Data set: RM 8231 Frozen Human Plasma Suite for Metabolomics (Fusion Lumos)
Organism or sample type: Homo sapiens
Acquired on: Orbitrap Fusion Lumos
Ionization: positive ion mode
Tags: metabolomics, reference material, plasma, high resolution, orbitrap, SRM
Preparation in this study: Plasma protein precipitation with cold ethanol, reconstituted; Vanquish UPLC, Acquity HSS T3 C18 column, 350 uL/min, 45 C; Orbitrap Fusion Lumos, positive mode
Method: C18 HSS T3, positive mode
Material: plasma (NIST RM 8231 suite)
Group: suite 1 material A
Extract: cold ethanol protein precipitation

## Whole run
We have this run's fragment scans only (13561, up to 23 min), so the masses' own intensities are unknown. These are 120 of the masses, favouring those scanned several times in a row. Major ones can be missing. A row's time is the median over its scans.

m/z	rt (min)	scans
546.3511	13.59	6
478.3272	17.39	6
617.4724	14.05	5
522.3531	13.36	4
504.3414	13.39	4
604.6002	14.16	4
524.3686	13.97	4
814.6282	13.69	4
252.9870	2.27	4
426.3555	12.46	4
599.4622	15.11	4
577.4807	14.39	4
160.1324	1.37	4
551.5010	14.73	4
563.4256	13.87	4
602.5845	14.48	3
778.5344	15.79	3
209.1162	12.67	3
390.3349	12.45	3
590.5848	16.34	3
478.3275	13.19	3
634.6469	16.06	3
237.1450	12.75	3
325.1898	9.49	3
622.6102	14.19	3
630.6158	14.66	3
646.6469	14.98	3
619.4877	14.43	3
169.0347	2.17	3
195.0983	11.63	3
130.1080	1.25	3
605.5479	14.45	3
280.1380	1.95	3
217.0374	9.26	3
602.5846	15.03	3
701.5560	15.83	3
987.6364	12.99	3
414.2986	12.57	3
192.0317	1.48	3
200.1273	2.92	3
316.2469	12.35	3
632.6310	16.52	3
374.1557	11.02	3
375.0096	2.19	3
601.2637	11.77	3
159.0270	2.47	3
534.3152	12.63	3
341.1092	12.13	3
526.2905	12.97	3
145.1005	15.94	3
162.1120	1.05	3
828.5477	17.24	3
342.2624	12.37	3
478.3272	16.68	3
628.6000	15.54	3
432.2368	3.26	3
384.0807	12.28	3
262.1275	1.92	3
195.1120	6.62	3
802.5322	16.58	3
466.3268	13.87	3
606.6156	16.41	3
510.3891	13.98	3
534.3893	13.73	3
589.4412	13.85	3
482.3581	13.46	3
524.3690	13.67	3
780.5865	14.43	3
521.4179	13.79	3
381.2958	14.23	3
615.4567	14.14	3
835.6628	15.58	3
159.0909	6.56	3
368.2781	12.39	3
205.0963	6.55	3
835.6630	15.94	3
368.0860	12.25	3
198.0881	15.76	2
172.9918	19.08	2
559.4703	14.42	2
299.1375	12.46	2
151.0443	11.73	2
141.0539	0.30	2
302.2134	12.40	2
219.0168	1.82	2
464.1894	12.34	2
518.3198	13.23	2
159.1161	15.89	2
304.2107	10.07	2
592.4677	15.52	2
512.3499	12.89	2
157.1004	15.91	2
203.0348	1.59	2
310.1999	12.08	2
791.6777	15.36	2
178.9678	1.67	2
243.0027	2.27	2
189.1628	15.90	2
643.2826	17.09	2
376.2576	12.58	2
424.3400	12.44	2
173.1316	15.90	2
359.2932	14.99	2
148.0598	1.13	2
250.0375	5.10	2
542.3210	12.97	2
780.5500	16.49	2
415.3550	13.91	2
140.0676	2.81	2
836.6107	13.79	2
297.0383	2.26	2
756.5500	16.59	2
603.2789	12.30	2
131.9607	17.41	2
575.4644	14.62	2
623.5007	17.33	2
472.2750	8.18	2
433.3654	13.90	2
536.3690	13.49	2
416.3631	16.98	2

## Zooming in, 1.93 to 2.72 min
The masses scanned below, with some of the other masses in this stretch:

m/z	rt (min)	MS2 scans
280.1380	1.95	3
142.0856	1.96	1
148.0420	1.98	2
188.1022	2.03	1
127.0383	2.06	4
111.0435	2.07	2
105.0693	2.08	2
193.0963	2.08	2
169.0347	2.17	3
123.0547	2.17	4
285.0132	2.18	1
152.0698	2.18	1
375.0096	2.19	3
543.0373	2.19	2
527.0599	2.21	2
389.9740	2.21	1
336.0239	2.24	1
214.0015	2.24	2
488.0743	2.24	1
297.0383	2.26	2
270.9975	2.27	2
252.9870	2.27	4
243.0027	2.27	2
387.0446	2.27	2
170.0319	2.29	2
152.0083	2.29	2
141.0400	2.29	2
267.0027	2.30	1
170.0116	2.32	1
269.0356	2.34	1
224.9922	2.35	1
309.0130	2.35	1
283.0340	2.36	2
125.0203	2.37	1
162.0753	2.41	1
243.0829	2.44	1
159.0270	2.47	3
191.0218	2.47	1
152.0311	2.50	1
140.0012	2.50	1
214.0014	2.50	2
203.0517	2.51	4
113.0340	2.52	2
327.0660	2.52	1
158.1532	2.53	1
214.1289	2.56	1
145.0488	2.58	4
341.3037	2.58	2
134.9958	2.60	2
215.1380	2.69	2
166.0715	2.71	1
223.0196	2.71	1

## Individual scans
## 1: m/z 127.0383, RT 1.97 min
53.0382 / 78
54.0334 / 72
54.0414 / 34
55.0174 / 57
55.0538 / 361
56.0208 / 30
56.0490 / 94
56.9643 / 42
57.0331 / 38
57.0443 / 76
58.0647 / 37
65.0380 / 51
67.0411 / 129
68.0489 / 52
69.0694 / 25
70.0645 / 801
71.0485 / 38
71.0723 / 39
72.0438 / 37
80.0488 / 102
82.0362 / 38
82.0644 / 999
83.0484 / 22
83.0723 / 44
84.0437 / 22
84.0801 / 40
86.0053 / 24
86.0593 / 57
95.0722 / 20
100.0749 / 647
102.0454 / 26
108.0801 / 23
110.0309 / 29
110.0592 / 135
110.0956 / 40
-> Fragments with one fitting formula: 65.0380 C5H5+, 57.0443 C2H5N2+, 55.0538 C4H7+, 55.0174 C3H3O+, 54.0334 C3H4N+, 53.0382 C4H5+. No formula scored well. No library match.

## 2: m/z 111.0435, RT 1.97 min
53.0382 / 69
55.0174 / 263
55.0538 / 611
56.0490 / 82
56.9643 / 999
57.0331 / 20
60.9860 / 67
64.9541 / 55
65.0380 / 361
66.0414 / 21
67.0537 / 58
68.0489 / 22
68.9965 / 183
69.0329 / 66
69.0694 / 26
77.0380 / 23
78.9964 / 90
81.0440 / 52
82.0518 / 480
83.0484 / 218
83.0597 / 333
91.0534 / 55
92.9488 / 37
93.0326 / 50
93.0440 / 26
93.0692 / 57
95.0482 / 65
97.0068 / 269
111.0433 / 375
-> Likely formula C6H6O2 ([M+H]+, ion C6H7O2+).

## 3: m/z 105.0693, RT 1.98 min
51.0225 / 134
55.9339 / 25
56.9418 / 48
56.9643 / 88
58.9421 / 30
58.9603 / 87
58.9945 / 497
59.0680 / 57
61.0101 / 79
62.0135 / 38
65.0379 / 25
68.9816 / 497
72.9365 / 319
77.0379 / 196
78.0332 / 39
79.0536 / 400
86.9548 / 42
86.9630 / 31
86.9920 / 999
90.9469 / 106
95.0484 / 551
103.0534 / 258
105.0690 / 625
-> Ion formula probably C8H9+.

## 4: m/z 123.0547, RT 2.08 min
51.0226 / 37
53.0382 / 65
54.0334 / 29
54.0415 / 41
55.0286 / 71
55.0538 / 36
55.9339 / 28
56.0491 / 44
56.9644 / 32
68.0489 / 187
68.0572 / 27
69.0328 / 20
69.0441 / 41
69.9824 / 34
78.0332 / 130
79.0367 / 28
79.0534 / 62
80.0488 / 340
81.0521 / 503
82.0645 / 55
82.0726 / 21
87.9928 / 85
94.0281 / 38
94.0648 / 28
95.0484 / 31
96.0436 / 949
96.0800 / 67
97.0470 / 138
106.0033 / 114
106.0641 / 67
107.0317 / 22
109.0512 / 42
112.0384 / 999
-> Likely formula C6H6N2O ([M+H]+, ion C6H7N2O+). Much of the strong signal is not assigned to this ion.

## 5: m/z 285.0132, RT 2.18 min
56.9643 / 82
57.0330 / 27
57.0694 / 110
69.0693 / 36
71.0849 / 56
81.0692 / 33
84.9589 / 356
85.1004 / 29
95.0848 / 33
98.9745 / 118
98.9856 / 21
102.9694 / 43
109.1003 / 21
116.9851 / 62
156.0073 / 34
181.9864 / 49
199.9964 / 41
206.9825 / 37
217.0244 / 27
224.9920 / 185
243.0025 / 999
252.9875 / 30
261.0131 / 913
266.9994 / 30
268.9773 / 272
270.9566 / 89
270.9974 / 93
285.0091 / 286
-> Precursor loses C2H2O to 243.0025, C2H4O2 to 224.9920. Fragments with one fitting formula: 71.0849 C5H11+, 57.0694 C4H9+. No formula scored well. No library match.

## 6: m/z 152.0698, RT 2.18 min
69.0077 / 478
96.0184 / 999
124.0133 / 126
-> Composition C8H10NO2+; not identified further. This scan alone may not settle the call. Much of the strong signal is not assigned to this ion.

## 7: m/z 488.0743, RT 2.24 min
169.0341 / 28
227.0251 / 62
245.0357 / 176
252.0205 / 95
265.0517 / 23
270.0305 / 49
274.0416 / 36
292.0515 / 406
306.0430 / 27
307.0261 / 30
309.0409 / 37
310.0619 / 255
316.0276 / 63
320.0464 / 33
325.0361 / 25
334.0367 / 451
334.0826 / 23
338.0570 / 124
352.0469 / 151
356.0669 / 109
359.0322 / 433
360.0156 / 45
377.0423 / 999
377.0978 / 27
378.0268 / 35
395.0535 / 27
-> Precursor loses C5H7NO3 to 359.0322. Candidate ion formulas, none certain: C21H18N3O9S+, score 0.11. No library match.

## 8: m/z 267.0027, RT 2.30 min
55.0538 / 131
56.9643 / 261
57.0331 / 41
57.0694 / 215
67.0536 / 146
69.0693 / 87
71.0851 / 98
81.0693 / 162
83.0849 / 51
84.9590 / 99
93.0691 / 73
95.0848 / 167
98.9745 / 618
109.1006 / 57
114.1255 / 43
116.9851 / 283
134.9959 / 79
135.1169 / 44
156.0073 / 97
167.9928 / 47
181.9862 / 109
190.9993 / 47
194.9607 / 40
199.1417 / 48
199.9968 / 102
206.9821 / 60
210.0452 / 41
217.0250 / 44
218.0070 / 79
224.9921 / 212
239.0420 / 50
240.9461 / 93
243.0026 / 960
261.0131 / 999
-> Likely calcium adduct ion: CaC7H7N4O5+.

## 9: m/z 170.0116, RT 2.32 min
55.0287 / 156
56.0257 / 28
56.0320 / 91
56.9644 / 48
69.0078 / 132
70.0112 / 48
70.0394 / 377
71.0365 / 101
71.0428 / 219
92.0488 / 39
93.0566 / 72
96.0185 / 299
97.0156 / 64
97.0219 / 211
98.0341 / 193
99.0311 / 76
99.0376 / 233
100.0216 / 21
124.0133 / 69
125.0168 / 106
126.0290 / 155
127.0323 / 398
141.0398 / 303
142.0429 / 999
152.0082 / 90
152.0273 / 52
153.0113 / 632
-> Fragments with one fitting formula: 96.0185 C3H2N3O+, 70.0394 C2H4N3+, 69.0078 C2HN2O+, 55.0287 C2H3N2+. No formula scored well. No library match.

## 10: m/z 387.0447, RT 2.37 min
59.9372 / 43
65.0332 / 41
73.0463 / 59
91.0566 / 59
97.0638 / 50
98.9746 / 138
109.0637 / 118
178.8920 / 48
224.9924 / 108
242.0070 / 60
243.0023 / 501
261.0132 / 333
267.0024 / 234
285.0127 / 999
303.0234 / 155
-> Precursor loses C6H10O5 to 224.9924. Candidate ion formulas, none certain: C12H16N2NaO9S+, score 0.66. The first would be C12H16N2O9S as [M+Na]+. If C12H16N2NaO9S+: fragment formulas: 303.0234 C8H12N2NaO7S+, 285.0127 C8H10N2NaO6S+, 267.0024 C8H8N2NaO5S+, 242.0070 C7H9NNaO5S+, 224.9924 C6H6N2NaO4S+, 109.0637 C7H9O+, 98.9746 H3O4S+, 97.0638 C6H9O+, 91.0566 C4H11S+. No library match.

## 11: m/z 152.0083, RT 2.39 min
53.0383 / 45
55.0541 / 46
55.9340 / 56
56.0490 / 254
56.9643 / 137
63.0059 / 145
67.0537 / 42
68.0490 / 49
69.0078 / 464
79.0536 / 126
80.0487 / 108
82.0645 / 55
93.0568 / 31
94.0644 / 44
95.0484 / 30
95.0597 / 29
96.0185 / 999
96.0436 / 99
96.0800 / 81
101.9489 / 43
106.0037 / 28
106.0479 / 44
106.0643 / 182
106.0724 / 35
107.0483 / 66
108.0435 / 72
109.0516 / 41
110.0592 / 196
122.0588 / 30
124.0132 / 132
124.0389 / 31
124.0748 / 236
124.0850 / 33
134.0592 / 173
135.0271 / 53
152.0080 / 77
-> Likely formula C5HN3O3 ([M+H]+, ion C5H2N3O3+). This scan alone may not settle the call.
Annotated peaks:
- m/z 152.0080 C5H2N3O3+ precursor
- m/z 124.0132 C4H2N3O2+ (CO lost)
- m/z 96.0185 C3H2N3O+ (C2O2 lost)
- m/z 69.0078 C2HN2O+ (C3HNO2 lost)

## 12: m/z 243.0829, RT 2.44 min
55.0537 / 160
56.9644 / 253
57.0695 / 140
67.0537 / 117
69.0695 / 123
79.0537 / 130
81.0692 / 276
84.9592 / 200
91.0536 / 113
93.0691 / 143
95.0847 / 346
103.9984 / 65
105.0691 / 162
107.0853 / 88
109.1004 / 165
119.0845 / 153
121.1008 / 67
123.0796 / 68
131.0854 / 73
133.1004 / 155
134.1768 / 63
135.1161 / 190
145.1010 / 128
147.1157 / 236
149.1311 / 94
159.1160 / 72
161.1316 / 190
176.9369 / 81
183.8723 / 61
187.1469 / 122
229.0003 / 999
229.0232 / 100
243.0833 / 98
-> Fragments with one fitting formula: 119.0845 C9H11+, 105.0691 C8H9+, 93.0691 C7H9+, 91.0536 C7H7+, 81.0692 C6H9+, 79.0537 C6H7+, 69.0695 C5H9+, 67.0537 C5H7+, 57.0695 C4H9+, 55.0537 C4H7+. No formula scored well. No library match.

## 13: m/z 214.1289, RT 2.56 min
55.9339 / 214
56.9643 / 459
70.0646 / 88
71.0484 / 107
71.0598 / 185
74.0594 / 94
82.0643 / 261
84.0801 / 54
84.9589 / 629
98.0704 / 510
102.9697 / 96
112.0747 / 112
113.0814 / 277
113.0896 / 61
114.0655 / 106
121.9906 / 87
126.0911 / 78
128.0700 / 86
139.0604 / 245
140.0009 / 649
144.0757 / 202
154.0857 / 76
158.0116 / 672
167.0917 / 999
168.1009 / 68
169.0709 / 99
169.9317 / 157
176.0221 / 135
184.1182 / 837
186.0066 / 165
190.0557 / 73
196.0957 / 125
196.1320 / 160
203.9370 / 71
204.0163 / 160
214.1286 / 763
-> Precursor loses CH2O to 184.1182. Fragments with one fitting formula: 169.0709 C6H9N4O2+, 168.1009 C9H14NO2+, 167.0917 C7H11N4O+, 154.0857 C8H12NO2+, 144.0757 C5H10N3O2+, 139.0604 C5H7N4O+, 114.0655 C4H8N3O+, 113.0814 C4H9N4+, 98.0704 C4H8N3+, 84.0801 C5H10N+, 82.0643 C5H8N+, 71.0598 C3H7N2+. No formula scored well. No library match.

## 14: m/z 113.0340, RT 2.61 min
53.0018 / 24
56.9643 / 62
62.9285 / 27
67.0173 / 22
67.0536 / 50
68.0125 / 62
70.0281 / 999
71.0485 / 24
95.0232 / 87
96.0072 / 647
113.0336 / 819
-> [M+H]+ of C4H4N2O2; best candidate, uncertain: Uracil, O=c1cc[nH]c(=O)[nH]1. Likely class: Diazines.
Annotated peaks:
- m/z 113.0336 C4H5N2O2+ precursor
- m/z 96.0072 C4H2NO2+ (NH3 lost)
- m/z 95.0232 C4H3N2O+ (H2O lost)
- m/z 70.0281 C3H4NO+ (HNCO lost)
- m/z 68.0125 C3H2NO+ (CH3NO lost)
Possible structures for C4H4N2O2 [M+H]+ (probability):
- Uracil, O=c1cc[nH]c(=O)[nH]1, p=0.61
- other, p=0.39

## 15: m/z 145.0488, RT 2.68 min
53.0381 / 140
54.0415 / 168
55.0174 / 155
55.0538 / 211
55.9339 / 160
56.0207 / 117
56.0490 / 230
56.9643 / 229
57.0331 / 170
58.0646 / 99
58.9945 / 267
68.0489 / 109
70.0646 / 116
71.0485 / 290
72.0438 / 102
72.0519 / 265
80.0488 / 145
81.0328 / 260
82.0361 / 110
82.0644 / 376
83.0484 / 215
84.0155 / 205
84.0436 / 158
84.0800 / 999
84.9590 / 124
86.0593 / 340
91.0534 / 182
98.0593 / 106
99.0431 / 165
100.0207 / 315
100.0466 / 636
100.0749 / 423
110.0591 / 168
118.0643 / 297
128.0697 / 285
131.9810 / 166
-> Precursor loses CH2O2 to 99.0431, CH2O2 + H2O to 81.0328, C2H2O3 to 71.0485. Fragments with one fitting formula: 110.0591 C6H8NO+, 99.0431 C5H7O2+, 91.0534 C7H7+, 84.0436 C4H6NO+, 83.0484 C5H7O+, 82.0644 C5H8N+, 81.0328 C5H5O+, 80.0488 C5H6N+, 72.0438 C3H6NO+, 71.0485 C4H7O+, 68.0489 C4H6N+, 57.0331 C3H5O+, 55.0538 C4H7+, 55.0174 C3H3O+, 53.0381 C4H5+. Commonly read as 91.0534 (benzyl or tropylium), 84.0436 (glutamate or glutamine fragment), though other structures fit. No formula scored well. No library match.

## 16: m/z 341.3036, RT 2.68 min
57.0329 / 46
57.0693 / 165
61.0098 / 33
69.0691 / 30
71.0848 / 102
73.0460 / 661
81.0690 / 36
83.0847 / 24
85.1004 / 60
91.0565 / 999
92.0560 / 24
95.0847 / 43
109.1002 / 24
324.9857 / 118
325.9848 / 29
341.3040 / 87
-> Composition C21H41O3+; not identified further. This scan alone may not settle the call. Much of the strong signal is not assigned to this ion.

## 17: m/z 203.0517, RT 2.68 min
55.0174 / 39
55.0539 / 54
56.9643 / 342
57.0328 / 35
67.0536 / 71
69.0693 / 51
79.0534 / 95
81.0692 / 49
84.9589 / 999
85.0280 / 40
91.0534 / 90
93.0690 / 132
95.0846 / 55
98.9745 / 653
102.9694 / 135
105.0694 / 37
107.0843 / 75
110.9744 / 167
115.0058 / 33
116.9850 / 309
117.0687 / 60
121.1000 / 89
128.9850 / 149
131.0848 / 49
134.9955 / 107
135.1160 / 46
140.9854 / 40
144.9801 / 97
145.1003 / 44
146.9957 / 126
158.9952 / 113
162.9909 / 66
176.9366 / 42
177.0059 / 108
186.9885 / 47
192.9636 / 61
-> Fragments with one fitting formula: 117.0687 C9H9+, 91.0534 C7H7+, 79.0534 C6H7+. No formula scored well. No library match.

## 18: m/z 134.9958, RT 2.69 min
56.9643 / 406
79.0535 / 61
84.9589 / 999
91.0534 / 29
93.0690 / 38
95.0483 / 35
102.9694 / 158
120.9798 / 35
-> Likely calcium adduct ion: CaC2H7O4+.

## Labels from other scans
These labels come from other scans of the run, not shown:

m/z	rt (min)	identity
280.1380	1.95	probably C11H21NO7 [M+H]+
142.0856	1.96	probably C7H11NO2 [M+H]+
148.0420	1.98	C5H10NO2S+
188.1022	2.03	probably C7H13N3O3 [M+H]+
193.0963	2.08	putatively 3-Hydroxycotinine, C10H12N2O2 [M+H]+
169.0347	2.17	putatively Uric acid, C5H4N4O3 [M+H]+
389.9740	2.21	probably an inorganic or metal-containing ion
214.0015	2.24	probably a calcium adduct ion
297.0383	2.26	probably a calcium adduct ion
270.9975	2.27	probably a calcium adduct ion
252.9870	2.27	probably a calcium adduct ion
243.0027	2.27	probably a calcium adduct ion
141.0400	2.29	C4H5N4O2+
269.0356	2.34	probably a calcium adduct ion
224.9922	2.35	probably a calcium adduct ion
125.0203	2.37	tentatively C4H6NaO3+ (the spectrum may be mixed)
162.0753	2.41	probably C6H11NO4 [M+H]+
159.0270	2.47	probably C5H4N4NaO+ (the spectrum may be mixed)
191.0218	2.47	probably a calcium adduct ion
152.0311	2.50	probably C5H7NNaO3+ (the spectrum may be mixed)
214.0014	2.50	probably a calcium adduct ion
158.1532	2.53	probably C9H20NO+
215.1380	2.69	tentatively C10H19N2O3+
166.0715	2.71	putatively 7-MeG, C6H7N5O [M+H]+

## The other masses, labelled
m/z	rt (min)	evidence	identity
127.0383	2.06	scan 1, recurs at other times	unknown (perhaps background, or a peak's tail)
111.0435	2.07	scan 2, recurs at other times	probably C6H6O2 [M+H]+ (perhaps background, or a peak's tail)
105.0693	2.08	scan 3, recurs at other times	tentatively C8H9+ (perhaps background, or a peak's tail)
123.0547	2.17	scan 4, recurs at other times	probably C6H6N2O [M+H]+ (the spectrum may be mixed) (perhaps background, or a peak's tail)
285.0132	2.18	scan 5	unknown
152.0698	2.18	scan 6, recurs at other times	probably C8H10NO2+ (the spectrum may be mixed) (perhaps background, or a peak's tail)
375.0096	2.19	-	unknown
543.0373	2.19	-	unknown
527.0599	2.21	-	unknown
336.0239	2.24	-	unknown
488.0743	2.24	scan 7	unknown
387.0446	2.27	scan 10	unknown
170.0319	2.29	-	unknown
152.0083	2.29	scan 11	probably C5HN3O3 [M+H]+
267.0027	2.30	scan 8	probably a calcium adduct ion
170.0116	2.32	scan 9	unknown
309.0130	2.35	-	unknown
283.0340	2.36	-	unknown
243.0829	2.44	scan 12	unknown
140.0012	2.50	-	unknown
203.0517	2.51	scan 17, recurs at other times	unknown (perhaps background, or a peak's tail)
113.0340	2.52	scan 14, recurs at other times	tentatively Uracil, C4H4N2O2 [M+H]+ (perhaps background, or a peak's tail)
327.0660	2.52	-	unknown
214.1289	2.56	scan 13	unknown
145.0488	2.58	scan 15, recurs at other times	unknown (perhaps background, or a peak's tail)
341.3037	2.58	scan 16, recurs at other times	probably C21H41O3+ (the spectrum may be mixed) (perhaps background, or a peak's tail)
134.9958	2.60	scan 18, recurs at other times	probably a calcium adduct ion (perhaps background, or a peak's tail)
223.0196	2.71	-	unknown